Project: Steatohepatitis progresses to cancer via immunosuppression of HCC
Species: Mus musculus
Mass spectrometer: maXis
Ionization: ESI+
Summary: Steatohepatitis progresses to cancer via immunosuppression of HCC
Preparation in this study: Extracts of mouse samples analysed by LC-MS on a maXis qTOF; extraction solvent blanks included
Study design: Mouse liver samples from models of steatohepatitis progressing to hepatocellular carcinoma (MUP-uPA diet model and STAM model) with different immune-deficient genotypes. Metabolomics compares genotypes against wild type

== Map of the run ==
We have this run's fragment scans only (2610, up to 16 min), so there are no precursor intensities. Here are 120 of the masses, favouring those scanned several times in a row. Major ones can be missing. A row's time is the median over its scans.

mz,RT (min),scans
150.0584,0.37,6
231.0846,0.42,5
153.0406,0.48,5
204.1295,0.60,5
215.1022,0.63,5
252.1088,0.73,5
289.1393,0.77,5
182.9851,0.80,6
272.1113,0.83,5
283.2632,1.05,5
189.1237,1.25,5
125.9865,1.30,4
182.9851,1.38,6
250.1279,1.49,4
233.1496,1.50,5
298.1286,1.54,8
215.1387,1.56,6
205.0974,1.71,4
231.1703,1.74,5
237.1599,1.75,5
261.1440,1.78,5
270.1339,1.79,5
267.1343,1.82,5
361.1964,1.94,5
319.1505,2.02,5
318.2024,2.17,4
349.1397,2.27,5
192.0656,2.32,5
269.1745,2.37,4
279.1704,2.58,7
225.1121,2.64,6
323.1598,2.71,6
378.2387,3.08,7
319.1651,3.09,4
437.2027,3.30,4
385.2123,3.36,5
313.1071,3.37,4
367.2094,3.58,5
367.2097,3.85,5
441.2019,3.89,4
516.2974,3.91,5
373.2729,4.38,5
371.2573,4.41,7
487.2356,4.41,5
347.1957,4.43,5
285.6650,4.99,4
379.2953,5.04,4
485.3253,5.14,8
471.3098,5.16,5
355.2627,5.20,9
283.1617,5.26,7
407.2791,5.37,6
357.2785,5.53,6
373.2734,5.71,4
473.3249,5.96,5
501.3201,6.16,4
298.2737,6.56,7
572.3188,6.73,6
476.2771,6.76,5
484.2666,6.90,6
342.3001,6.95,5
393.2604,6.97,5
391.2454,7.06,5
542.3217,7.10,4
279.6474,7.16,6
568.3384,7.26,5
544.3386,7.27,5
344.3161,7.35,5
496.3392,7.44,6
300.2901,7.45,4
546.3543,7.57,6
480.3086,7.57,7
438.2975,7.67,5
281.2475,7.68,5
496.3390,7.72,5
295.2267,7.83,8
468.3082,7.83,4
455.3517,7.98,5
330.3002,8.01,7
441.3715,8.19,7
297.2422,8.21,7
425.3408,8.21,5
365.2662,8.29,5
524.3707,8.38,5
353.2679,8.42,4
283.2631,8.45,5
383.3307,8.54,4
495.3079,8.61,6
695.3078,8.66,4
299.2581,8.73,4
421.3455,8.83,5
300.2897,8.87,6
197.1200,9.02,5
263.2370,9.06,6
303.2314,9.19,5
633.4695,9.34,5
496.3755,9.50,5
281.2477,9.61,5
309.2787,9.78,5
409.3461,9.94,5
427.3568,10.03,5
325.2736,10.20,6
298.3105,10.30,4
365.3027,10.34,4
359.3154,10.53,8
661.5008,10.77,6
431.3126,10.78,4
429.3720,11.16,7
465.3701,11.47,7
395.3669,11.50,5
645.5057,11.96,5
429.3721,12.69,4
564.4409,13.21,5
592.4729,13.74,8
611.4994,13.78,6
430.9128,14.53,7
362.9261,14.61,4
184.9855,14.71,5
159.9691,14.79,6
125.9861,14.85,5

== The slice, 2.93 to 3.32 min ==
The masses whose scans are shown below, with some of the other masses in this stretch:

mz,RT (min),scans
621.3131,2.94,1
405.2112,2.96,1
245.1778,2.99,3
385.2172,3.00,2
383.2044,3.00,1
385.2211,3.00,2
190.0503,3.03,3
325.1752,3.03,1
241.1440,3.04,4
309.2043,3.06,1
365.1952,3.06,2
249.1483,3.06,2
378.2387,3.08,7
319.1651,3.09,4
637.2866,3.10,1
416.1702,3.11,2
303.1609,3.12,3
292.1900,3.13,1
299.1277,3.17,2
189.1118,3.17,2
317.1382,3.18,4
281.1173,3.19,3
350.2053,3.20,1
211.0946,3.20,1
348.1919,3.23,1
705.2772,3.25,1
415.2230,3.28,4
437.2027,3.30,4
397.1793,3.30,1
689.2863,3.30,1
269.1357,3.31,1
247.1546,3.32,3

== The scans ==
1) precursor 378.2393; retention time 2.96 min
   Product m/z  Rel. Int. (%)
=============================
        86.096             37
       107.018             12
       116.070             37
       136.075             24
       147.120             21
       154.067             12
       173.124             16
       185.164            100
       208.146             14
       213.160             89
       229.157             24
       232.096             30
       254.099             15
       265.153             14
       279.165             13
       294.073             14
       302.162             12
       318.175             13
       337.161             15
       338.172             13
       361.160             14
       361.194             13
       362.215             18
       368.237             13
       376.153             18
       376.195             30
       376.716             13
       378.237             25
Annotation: Best ion formula, uncertain: C20H32N3O4+. A better scan would help confirm this.

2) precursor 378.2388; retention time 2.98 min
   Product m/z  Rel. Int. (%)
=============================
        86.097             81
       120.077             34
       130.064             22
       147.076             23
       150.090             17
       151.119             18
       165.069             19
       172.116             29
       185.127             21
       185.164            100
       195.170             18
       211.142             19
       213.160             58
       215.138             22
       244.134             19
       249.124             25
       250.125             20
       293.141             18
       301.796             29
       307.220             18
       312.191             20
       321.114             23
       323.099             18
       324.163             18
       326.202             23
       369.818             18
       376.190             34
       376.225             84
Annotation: Best ion formula, uncertain: C20H32N3O4+.

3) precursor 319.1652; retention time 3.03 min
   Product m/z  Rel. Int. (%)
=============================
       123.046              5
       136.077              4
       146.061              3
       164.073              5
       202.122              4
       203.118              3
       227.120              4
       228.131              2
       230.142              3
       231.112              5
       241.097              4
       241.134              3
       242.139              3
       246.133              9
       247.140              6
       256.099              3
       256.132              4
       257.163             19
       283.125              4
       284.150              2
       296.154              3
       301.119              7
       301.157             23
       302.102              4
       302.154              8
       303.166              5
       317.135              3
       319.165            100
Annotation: Best ion formula, uncertain: C17H23N2O4+. A better scan would help confirm this.

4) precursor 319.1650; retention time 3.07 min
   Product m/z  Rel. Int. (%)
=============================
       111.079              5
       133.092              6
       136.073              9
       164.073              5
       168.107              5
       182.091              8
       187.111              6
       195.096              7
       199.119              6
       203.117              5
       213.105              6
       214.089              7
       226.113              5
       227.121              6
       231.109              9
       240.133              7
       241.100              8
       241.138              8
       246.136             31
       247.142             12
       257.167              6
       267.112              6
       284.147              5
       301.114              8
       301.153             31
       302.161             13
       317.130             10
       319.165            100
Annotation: Best ion formula, uncertain: C17H23N2O4+.

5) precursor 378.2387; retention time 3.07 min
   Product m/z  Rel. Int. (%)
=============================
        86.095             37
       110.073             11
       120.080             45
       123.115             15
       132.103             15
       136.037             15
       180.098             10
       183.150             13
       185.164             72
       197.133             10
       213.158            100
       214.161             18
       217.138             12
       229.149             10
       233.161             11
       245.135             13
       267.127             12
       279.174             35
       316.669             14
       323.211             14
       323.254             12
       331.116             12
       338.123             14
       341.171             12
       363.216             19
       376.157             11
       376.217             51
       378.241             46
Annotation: Best ion formula, uncertain: C20H32N3O4+.

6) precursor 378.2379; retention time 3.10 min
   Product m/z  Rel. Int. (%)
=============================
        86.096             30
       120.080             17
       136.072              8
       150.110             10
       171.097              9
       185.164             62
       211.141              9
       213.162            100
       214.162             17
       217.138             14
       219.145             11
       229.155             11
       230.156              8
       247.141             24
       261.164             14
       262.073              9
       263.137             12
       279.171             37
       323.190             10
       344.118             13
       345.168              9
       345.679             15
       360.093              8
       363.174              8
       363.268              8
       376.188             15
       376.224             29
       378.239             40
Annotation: Best ion formula, uncertain: C20H32N3O4+.

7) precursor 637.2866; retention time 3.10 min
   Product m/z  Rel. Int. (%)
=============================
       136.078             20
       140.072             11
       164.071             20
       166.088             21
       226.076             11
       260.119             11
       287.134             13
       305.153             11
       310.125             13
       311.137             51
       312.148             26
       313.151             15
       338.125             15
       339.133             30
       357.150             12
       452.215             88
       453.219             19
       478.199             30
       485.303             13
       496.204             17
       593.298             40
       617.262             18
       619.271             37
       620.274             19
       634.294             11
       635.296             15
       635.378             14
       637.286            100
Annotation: Precursor loses CO2 to 593.298. Likely formula C33H40N4O9 ([M+H]+, ion C33H41N4O9+).
Candidates for C33H40N4O9 [M+H]+, with the chance of each: CC1=C(CCC(=O)O)C(=Cc2[nH]c(CC3NC(=O)C(C(O)CO)=C3C)c(C)c2CCC(=O)O)N=C1C=C1NC(=O)C(C)=C1CCO (in silico), p=0.06; Cc1c(C=O)[nH]c(Cc2[nH]c3c(c2C)C(=O)C(C(=O)O)C3c2[nH]c(CC3NC(=O)C(CO)C3C)c(C)c2CCC(=O)O)c1CCO (in silico), p=0.04; not listed, p=0.90

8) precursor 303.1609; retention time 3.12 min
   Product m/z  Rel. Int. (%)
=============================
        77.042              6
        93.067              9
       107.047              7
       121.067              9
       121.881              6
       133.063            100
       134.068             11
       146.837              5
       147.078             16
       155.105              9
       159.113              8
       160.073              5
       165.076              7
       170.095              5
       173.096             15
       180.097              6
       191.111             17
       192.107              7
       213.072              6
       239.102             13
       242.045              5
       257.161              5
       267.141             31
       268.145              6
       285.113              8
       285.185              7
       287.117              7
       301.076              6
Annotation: Precursor loses 2 H2O to 267.141. No formula scored well. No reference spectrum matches.

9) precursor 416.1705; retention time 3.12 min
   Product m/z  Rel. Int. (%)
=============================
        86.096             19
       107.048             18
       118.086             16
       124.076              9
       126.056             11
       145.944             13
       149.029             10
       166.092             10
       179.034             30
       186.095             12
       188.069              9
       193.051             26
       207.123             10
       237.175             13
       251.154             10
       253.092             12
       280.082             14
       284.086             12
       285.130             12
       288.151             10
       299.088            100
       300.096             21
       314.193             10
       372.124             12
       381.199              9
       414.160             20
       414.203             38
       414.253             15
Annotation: Best ion formula, uncertain: C22H26NO7+. A better scan would help confirm this. Much of the strong signal is not assigned to this ion.

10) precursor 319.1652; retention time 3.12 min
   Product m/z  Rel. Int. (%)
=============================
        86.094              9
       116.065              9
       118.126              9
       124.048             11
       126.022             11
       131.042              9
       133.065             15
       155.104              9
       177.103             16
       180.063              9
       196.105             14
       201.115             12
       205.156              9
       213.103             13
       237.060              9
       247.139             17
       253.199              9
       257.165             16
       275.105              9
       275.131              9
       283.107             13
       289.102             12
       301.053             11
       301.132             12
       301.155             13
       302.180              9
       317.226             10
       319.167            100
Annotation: Precursor loses H2O to 301.155. Best ion formula, uncertain: C17H23N2O4+. A better scan would help confirm this.

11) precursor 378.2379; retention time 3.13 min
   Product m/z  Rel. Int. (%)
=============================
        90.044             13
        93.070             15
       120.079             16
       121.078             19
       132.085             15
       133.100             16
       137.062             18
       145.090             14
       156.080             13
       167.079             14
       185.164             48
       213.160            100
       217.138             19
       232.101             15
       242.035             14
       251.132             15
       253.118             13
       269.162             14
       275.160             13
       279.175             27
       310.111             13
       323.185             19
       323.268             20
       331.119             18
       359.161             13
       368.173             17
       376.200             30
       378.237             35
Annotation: Best ion formula, uncertain: C20H32N3O4+.

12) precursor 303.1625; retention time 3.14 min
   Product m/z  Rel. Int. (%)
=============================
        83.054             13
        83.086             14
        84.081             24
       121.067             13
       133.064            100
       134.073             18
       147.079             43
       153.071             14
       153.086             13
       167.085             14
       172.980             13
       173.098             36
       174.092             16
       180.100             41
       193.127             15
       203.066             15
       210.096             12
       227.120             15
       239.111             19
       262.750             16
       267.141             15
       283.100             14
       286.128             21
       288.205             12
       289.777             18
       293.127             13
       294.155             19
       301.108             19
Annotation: Precursor loses 2 H2O to 267.141. By mass alone: 84.081 C5H10N+. Possible markers: 84.081 (lysine or pipecolate immonium). No formula scored well. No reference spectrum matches.

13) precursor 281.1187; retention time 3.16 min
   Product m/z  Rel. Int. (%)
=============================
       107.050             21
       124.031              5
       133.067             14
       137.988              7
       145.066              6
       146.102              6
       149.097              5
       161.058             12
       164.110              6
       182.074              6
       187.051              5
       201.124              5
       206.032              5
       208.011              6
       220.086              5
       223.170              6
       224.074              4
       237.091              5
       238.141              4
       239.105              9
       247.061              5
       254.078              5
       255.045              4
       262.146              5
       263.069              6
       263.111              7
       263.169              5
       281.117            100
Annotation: By mass alone: 107.050 C7H7O+. No formula scored well. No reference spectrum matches.

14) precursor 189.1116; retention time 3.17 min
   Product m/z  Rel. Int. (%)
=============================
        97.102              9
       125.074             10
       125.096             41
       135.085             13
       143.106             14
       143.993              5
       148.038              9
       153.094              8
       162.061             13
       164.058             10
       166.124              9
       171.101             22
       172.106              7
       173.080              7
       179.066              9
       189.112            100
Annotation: Precursor loses H2O to 171.101, CH2O2 to 143.106, CH2O2 + H2O to 125.096. Likely formula C9H16O4 ([M+H]+, ion C9H17O4+).
Candidates for C9H16O4 [M+H]+, with the chance of each: Azelaic acid, O=C(O)CCCCCCCC(=O)O, p=0.34; not listed, p=0.66

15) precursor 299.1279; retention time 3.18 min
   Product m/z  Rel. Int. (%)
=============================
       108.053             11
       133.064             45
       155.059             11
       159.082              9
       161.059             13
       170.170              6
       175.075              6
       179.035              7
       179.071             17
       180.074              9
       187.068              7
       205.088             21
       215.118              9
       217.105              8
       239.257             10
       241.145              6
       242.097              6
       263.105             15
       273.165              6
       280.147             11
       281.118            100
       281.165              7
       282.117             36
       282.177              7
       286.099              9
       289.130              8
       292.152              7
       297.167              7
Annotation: Precursor loses H2O to 281.118. Likely formula C18H18O4 ([M+H]+, ion C18H19O4+).

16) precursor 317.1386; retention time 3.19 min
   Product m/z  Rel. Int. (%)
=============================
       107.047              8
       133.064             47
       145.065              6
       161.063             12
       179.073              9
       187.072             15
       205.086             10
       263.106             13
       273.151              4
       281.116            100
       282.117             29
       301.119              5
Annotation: Precursor loses 3 H2O to 263.106. Best ion formula, uncertain: C18H21O5+. This ion alone may not settle the call.

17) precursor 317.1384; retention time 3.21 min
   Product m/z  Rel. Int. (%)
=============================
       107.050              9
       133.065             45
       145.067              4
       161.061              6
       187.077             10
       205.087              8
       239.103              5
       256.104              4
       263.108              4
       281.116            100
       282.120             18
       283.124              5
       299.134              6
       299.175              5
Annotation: Precursor loses 2 H2O to 281.116. Best ion formula, uncertain: C18H21O5+. A better scan would help confirm this.

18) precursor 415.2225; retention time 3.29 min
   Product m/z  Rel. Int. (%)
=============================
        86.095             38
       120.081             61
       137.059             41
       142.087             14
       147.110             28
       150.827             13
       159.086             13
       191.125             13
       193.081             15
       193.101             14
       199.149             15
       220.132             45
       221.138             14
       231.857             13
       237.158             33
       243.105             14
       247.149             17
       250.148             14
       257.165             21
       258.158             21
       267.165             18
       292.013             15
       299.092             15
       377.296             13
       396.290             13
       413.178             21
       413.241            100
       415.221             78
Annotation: Composition C23H31N2O5+; not identified further. A better scan would help confirm this.

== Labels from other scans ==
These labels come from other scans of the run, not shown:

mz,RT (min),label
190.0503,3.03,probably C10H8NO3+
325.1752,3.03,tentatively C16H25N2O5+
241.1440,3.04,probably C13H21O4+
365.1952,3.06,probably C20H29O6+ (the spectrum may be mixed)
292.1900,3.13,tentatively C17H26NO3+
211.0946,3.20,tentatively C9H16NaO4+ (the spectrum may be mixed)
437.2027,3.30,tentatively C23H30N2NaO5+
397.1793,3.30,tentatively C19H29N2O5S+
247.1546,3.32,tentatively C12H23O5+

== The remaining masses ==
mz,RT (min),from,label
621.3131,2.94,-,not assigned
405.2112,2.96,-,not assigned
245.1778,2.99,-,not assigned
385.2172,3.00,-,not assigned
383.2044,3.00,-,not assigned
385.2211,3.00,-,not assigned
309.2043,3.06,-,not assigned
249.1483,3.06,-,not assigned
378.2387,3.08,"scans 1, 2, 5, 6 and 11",tentatively C20H32N3O4+
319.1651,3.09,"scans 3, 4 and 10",tentatively C17H23N2O4+
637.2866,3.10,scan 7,probably C33H40N4O9 [M+H]+
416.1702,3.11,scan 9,tentatively C22H26NO7+ (the spectrum may be mixed)
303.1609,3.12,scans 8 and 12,not assigned
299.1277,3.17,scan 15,probably C18H18O4 [M+H]+
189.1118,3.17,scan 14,probably C9H16O4 [M+H]+
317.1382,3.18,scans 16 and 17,tentatively C18H21O5+
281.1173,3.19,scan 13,not assigned
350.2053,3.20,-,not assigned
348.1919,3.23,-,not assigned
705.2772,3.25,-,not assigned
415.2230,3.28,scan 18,probably C23H31N2O5+
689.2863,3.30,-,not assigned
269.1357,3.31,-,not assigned